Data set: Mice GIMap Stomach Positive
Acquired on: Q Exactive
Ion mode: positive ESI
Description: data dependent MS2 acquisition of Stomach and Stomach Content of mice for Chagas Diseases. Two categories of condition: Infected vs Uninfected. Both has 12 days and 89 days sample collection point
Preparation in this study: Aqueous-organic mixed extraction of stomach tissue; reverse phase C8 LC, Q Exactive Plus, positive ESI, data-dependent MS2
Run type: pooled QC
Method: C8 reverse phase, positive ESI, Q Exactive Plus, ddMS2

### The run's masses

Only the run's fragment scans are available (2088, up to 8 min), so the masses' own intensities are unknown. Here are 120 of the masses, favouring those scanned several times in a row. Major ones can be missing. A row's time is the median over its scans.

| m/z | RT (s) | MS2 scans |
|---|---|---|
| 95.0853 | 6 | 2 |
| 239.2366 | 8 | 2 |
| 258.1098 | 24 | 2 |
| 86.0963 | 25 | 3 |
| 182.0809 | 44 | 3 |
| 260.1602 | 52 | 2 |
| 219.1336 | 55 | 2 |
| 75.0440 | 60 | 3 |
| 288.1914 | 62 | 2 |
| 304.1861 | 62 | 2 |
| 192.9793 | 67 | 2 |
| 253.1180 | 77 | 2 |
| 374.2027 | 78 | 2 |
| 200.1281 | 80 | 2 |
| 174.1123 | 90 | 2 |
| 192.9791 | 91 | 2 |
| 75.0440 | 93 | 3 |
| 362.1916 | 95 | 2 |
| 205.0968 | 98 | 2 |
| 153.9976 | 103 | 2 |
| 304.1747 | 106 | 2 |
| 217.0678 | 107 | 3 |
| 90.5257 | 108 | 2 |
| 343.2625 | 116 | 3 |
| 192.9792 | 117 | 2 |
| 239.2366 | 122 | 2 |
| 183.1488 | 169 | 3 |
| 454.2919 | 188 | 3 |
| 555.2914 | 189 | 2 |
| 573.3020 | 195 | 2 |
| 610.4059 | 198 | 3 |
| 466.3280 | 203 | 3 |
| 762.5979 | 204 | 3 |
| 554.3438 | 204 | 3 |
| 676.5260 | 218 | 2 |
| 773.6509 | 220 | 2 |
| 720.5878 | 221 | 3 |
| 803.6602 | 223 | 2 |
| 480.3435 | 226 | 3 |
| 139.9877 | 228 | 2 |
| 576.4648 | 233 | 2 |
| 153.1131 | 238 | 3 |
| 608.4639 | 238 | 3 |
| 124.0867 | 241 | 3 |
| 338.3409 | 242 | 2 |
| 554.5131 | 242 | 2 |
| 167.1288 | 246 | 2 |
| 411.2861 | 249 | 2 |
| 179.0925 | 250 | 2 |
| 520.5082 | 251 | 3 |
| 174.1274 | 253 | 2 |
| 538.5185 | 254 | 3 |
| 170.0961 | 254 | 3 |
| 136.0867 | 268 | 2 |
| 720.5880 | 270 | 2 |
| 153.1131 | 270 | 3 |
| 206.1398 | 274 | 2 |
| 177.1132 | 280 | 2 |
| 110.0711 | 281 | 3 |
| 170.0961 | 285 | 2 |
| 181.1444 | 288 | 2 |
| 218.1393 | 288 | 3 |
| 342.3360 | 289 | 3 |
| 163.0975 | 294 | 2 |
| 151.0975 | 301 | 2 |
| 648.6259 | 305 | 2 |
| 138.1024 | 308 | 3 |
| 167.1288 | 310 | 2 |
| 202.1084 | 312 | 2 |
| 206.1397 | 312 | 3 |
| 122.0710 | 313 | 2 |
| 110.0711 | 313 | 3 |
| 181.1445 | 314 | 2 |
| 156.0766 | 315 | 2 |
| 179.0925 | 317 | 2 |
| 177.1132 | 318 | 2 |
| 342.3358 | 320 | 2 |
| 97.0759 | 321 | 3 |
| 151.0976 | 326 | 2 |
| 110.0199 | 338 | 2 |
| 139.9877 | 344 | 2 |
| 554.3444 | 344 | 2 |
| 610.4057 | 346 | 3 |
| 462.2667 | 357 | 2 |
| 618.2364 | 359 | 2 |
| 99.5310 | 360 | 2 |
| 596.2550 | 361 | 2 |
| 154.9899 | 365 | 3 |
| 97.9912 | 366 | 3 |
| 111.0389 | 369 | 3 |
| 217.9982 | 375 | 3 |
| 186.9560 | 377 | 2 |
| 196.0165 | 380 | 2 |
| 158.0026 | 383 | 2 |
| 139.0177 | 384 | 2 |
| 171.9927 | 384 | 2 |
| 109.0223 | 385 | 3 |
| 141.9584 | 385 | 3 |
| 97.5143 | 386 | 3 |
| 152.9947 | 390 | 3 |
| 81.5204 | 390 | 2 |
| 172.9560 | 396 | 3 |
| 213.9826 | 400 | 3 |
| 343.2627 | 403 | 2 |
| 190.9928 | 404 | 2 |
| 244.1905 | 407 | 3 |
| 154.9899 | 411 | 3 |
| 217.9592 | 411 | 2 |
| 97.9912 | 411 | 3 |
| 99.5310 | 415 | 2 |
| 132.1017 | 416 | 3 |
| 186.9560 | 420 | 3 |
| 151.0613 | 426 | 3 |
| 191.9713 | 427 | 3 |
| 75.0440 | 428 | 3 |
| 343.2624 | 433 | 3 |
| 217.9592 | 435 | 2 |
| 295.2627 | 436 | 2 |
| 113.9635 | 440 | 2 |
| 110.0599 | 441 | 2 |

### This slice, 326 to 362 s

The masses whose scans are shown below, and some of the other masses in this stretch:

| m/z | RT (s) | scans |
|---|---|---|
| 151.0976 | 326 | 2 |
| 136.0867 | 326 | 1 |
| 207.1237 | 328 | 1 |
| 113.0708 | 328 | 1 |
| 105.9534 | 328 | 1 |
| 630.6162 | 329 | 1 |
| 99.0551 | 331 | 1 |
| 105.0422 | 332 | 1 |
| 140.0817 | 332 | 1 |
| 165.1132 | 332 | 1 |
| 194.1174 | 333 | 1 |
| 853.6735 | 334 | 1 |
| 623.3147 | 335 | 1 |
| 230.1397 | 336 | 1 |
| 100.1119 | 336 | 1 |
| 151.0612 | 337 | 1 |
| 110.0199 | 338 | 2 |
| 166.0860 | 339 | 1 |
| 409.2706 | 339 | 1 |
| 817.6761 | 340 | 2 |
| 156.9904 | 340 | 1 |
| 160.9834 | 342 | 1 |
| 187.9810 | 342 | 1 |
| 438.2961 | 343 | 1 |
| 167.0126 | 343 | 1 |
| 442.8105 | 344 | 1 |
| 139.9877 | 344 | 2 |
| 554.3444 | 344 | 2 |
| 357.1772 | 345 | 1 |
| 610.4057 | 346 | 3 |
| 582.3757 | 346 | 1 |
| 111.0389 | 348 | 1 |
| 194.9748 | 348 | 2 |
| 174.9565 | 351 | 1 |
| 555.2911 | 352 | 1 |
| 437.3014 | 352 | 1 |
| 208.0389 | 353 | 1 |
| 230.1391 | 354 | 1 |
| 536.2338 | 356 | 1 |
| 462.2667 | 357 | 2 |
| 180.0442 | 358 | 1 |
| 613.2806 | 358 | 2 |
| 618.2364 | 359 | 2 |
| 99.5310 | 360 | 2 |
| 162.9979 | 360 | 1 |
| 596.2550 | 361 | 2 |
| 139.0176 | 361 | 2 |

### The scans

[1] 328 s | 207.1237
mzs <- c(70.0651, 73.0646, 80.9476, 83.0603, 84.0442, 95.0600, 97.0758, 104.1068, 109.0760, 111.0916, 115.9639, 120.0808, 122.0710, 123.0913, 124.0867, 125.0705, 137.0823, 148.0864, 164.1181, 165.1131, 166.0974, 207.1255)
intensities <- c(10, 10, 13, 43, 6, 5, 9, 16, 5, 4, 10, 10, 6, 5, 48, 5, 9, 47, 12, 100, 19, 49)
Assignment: Likely formula C10H14N4O ([M+H]+, ion C10H15N4O+).
Peak assignments: 70.0651 C4H8N+ | 73.0646 C4H9O+ | 83.0603 C4H7N2+ | 84.0442 C4H6NO+ | 95.0600 C5H7N2+ | 97.0758 C5H9N2+ | 109.0760 C6H9N2+ (loss of C4H6N2O) | 111.0916 C6H11N2+ (loss of C4H4N2O) | 120.0808 C8H10N+ (loss of C2H5N3O) | 122.0710 C6H8N3+ (loss of C4H7NO) | 123.0913 C7H11N2+ (loss of C3H4N2O) | 124.0867 C6H10N3+ (loss of C4H5NO) | 125.0705 C6H9N2O+ (loss of C4H6N2) | 137.0823 C6H9N4+ (loss of C4H6O) | 148.0864 C8H10N3+ (loss of C2H5NO) | 164.1181 C9H14N3+ (loss of HNCO) | 165.1131 C8H13N4+ (loss of C2H2O) | 166.0974 C8H12N3O+ (loss of C2H3N) | 207.1255 C10H15N4O+ (precursor)

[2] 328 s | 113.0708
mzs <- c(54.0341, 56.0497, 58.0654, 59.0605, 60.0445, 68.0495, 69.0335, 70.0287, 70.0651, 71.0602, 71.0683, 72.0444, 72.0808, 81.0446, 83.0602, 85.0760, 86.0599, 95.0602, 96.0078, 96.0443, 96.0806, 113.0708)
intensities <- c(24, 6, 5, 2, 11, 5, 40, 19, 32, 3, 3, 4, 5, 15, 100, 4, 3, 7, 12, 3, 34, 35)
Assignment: Likely formula C5H8N2O ([M+H]+, ion C5H9N2O+).
Chance of each structure for C5H8N2O [M+H]+: 13% 2H-pyrimidin-1-ylmethanol, OCN1C=CC=NC1 | 87% other
Peak assignments: 54.0341 C3H4N+ (loss of C2H5NO) | 56.0497 C3H6N+ (loss of C2H3NO) | 58.0654 C3H8N+ (loss of C2HNO) | 60.0445 C2H6NO+ (loss of C3H3N) | 68.0495 C4H6N+ (loss of CH3NO) | 69.0335 C4H5O+ (loss of CH4N2) | 70.0287 C3H4NO+ (loss of C2H5N) | 70.0651 C4H8N+ (loss of HNCO) | 72.0444 C3H6NO+ (loss of C2H3N) | 81.0446 C4H5N2+ (loss of CH4O) | 83.0602 C4H7N2+ (loss of CH2O) | 95.0602 C5H7N2+ (loss of H2O) | 113.0708 C5H9N2O+ (precursor)

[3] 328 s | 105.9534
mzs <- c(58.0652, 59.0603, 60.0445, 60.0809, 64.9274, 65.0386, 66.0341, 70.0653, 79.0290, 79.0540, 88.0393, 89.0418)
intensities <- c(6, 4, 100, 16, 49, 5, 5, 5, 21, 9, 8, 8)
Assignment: Not annotated.

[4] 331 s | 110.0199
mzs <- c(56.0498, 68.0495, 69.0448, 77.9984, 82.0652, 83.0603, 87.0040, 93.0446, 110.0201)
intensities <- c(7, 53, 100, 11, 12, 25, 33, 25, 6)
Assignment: Unassigned.

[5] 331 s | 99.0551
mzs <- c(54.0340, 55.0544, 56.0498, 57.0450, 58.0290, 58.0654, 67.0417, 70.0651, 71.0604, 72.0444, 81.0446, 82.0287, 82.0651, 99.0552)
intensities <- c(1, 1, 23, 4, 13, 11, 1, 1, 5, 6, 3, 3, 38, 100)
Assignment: Composition C4H7N2O+; not identified further.
Peak assignments: 56.0498 C3H6N+ (loss of HNCO) | 57.0450 C2H5N2+ (loss of C2H2O) | 58.0290 C2H4NO+ (loss of C2H3N) | 71.0604 C3H7N2+ (loss of CO) | 72.0444 C3H6NO+ (loss of HCN) | 81.0446 C4H5N2+ (loss of H2O) | 82.0287 C4H4NO+ (loss of NH3) | 99.0552 C4H7N2O+ (precursor)

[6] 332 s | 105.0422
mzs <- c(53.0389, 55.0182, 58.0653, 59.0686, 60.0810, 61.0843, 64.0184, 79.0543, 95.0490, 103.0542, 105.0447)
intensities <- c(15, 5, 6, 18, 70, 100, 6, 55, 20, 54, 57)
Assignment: Composition C4H6N2Na+; not identified further. This ion alone may not settle the call.

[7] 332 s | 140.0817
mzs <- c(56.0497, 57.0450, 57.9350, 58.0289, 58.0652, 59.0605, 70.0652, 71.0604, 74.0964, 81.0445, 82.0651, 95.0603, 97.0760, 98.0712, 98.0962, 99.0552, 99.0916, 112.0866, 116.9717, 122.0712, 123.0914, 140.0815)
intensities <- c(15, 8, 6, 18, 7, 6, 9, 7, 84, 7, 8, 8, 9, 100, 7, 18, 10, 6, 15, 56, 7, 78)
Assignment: Likely formula C6H9N3O ([M+H]+, ion C6H10N3O+).
Peak assignments: 56.0497 C3H6N+ (loss of C3H4N2O) | 57.0450 C2H5N2+ (loss of C4H5NO) | 58.0289 C2H4NO+ (loss of C4H6N2) | 58.0652 C3H8N+ (loss of C3H2N2O) | 59.0605 C2H7N2+ (loss of C4H3NO) | 70.0652 C4H8N+ (loss of C2H2N2O) | 71.0604 C3H7N2+ (loss of C3H3NO) | 81.0445 C4H5N2+ (loss of C2H5NO) | 82.0651 C5H8N+ (loss of CH2N2O) | 95.0603 C5H7N2+ (loss of CH3NO) | 97.0760 C5H9N2+ (loss of HNCO) | 98.0712 C4H8N3+ (loss of C2H2O) | 99.0552 C4H7N2O+ (loss of C2H3N) | 112.0866 C5H10N3+ (loss of CO) | 122.0712 C6H8N3+ (loss of H2O) | 140.0815 C6H10N3O+ (precursor)

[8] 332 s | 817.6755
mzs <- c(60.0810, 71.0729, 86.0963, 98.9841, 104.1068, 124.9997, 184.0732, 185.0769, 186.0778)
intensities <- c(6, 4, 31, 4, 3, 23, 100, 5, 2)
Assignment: Fragments with one fitting formula: 86.0963 C5H12N+, 60.0810 C3H10N+.

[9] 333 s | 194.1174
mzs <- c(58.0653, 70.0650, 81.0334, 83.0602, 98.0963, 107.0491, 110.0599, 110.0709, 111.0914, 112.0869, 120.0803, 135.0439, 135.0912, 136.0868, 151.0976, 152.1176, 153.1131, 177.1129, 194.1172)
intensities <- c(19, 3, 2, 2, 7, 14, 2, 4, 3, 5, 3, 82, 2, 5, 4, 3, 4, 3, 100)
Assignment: Tentatively (4-carboxyphenyl)methyl-trimethylazanium, C[N+](C)(C)Cc1ccc(C(=O)O)cc1 or a related isomer (C11H16NO2, [M]+).
Chance of each structure for C11H16NO2 [M]+: 33% (4-carboxyphenyl)methyl-trimethylazanium, C[N+](C)(C)Cc1ccc(C(=O)O)cc1 | 6% (3-carboxyphenyl)methyl-trimethylazanium, C[N+](C)(C)Cc1cccc(C(=O)O)c1 | 61% other
Peak assignments: 58.0653 C3H8N+ | 98.0963 C6H12N+ (loss of C5H4O2) | 107.0491 C7H7O+ (loss of C4H9NO) | 135.0439 C8H7O2+ (loss of C3H9N) | 194.1172 C11H16NO2+ (precursor)

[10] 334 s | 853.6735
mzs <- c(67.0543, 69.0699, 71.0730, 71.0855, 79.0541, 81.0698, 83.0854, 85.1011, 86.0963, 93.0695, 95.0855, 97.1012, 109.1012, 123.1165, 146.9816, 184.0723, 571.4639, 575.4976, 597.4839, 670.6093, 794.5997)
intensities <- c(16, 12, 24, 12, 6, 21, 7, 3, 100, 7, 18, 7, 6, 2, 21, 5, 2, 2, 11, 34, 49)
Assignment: Best ion formula, uncertain: C47H95N2NaO7P+. This spectrum alone may not be enough to confirm it.
Peak assignments: 67.0543 C5H7+ | 69.0699 C5H9+ | 71.0855 C5H11+ | 79.0541 C6H7+ | 81.0698 C6H9+ | 83.0854 C6H11+ | 86.0963 C5H12N+ | 93.0695 C7H9+ | 95.0855 C7H11+ | 97.1012 C7H13+ | 109.1012 C8H13+ | 146.9816 C2H5NaO4P+ | 670.6093 C42H81NNaO3+ | 794.5997 C44H86NNaO7P+ (loss of C3H9N)

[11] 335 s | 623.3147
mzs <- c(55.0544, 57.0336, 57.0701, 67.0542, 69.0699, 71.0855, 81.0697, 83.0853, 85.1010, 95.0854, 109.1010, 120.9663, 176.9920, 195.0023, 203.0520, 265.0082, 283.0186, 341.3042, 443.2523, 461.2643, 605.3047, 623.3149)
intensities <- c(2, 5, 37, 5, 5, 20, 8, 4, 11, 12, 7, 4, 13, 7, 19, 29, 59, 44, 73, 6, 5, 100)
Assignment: Probably LPI 18:0, C27H53O12P, as [M+Na]+.
Peak assignments: 57.0336 C3H5O+ | 57.0701 C4H9+ | 67.0542 C5H7+ | 69.0699 C5H9+ | 71.0855 C5H11+ | 81.0697 C6H9+ | 83.0853 C6H11+ | 85.1010 C6H13+ | 95.0854 C7H11+ | 109.1010 C8H13+ | 176.9920 C3H7NaO5P+ | 195.0023 C3H9NaO6P+ | 203.0520 C6H12NaO6+ | 265.0082 C6H11NaO8P+ | 283.0186 C6H13NaO9P+ | 341.3042 C21H41O3+ | 443.2523 C21H41NaO6P+ | 461.2643 C21H43NaO7P+ | 605.3047 C27H51NaO11P+ (loss of H2O) | 623.3149 C27H53NaO12P+ (precursor)

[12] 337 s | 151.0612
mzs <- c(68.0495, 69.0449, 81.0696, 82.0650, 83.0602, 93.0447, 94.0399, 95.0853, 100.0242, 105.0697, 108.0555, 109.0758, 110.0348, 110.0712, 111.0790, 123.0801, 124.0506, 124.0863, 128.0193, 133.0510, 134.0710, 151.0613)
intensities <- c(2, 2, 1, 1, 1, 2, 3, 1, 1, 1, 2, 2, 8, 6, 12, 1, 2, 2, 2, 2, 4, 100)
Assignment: Composition C6H7N4O+; not identified further.

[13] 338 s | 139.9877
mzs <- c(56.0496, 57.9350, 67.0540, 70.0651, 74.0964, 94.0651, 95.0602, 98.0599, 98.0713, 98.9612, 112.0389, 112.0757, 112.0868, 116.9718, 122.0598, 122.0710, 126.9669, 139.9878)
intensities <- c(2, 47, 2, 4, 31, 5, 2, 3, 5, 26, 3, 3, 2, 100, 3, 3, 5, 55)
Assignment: Reads as inorganic or metal-containing ion. A better scan would help confirm this.

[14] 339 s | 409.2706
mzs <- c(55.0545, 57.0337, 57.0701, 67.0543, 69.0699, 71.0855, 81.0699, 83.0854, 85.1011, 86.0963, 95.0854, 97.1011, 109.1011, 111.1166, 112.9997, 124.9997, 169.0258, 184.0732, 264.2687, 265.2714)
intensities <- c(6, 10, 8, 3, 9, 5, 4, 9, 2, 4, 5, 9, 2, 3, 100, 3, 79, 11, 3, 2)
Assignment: Likely formula C20H41O6P ([M+H]+, ion C20H42O6P+).
Chance of each structure for C20H41O6P [M+H]+: 19% CCCCCCCCCCCCCCCC1OCC(COP(=O)(O)OC)O1 (in silico) | 81% other
Peak assignments: 55.0545 C4H7+ | 57.0337 C3H5O+ | 57.0701 C4H9+ | 69.0699 C5H9+ | 71.0855 C5H11+ | 81.0699 C6H9+ | 83.0854 C6H11+ | 95.0854 C7H11+ | 97.1011 C7H13+ | 112.9997 CH6O4P+ | 169.0258 C4H10O5P+

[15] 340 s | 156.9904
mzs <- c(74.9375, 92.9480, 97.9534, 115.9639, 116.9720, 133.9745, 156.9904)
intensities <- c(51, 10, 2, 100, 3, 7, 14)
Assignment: Reads as inorganic or metal-containing ion.

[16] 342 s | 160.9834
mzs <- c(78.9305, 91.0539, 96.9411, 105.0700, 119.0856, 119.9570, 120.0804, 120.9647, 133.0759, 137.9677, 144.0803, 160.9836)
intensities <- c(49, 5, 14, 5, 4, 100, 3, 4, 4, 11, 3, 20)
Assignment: Reads as inorganic or metal-containing ion.

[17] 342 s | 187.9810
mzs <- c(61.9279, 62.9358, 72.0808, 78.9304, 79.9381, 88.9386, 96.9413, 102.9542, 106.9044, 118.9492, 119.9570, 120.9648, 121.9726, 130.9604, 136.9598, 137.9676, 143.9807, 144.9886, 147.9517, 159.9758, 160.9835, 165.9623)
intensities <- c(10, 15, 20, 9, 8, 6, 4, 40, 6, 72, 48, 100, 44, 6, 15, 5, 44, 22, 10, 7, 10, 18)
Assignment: Reads as inorganic or metal-containing ion.

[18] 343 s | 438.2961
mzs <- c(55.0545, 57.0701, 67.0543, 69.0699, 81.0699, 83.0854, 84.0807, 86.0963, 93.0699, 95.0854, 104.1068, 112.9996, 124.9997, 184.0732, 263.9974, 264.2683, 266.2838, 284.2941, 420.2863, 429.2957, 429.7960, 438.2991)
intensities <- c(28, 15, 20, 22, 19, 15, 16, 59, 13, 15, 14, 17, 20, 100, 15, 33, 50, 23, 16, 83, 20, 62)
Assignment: Tentatively the lipid LPE O-16:1 (C21H44NO6P, [M+H]+). A better scan would help confirm this.
Peak assignments: 55.0545 C4H7+ | 57.0701 C4H9+ | 67.0543 C5H7+ | 69.0699 C5H9+ | 81.0699 C6H9+ | 83.0854 C6H11+ | 84.0807 C5H10N+ | 86.0963 C5H12N+ | 93.0699 C7H9+ | 95.0854 C7H11+ | 104.1068 C5H14NO+ | 112.9996 CH6O4P+ | 124.9997 C2H6O4P+ | 184.0732 C5H15NO4P+ | 264.2683 C18H34N+ | 266.2838 C18H36N+ | 284.2941 C18H38NO+ | 420.2863 C21H43NO5P+ (loss of H2O) | 438.2991 C21H45NO6P+ (precursor)

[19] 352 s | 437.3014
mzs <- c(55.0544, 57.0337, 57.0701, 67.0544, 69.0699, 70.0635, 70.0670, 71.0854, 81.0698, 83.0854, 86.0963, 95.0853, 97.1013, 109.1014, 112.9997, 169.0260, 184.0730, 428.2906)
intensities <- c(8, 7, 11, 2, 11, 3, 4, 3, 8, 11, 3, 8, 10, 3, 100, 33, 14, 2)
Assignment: Likely formula C22H45O6P ([M+H]+, ion C22H46O6P+).
Chance of each structure for C22H45O6P [M+H]+: 18% CCCCCCCCC=CCCCCCCCCOCC(O)COP(=O)(O)OC (in silico) | 82% other
Peak assignments: 55.0544 C4H7+ | 57.0337 C3H5O+ | 57.0701 C4H9+ | 69.0699 C5H9+ | 81.0698 C6H9+ | 83.0854 C6H11+ | 95.0853 C7H11+ | 97.1013 C7H13+ | 112.9997 CH6O4P+ | 169.0260 C4H10O5P+

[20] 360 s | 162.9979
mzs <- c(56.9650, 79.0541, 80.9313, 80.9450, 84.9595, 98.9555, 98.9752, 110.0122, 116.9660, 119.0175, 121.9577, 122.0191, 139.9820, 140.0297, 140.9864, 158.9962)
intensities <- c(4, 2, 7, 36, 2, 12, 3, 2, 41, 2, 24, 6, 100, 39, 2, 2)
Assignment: Reads as inorganic or metal-containing ion. A better scan would help confirm this.

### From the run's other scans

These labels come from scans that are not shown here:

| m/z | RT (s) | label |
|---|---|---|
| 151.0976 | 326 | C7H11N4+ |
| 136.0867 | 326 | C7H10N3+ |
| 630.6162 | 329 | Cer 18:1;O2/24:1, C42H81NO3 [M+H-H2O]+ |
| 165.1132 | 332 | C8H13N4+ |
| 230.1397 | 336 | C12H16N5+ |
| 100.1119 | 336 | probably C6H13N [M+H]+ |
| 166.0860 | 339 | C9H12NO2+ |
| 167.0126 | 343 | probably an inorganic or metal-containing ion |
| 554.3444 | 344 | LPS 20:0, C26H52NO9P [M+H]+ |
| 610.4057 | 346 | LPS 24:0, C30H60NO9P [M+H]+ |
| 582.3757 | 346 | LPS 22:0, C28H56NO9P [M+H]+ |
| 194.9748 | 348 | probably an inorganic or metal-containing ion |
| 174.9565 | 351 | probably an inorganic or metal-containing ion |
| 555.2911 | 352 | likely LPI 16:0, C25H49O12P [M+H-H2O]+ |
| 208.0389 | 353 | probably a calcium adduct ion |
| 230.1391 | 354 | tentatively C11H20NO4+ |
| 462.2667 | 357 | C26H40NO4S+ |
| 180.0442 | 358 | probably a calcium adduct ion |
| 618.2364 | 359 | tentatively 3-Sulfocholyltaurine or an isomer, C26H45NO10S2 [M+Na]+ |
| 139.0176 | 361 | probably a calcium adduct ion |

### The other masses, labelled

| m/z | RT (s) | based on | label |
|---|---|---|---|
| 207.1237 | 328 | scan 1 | probably C10H14N4O [M+H]+ |
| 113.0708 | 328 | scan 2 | probably C5H8N2O [M+H]+ |
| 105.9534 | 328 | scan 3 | unknown |
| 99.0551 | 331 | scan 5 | C4H7N2O+ |
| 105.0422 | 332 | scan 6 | probably C4H6N2Na+ |
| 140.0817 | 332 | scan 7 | probably C6H9N3O [M+H]+ |
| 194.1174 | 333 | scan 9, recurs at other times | tentatively (4-carboxyphenyl)methyl-trimethylazanium or an isomer, C11H16NO2 [M]+, usually a lab contaminant (perhaps background, or a peak's tail) |
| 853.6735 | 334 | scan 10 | tentatively C47H95N2NaO7P+ |
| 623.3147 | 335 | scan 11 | likely LPI 18:0, C27H53O12P [M+Na]+ |
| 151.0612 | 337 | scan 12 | probably C6H7N4O+ |
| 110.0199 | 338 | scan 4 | unknown |
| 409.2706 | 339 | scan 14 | probably C20H41O6P [M+H]+ |
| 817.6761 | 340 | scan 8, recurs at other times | unknown (perhaps background, or a peak's tail) |
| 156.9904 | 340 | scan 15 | probably an inorganic or metal-containing ion |
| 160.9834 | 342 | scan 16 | probably an inorganic or metal-containing ion |
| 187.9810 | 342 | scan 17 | probably an inorganic or metal-containing ion |
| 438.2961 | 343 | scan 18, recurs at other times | tentatively LPE O-16:1, C21H44NO6P [M+H]+ (perhaps background, or a peak's tail) |
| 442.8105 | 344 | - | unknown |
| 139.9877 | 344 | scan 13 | probably an inorganic or metal-containing ion |
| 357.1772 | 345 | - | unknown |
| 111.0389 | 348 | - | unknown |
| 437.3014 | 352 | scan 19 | probably C22H45O6P [M+H]+ |
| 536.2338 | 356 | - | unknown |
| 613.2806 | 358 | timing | probably [M+NH4]+ of the molecule that gives 618.2364 (tentatively 3-Sulfocholyltaurine or an isomer) |
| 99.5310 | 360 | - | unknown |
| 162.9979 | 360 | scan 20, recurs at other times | probably an inorganic or metal-containing ion (perhaps background, or a peak's tail) |
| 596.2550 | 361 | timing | probably [M+H]+ of the molecule that gives 618.2364 (tentatively 3-Sulfocholyltaurine or an isomer) |

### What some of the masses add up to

- At 359 s, 3 masses probably come from one molecule, tentatively 3-Sulfocholyltaurine or an isomer (C26H45NO10S2): 618.2364 [M+Na]+, 596.2550 [M+H]+ and 613.2806 [M+NH4]+.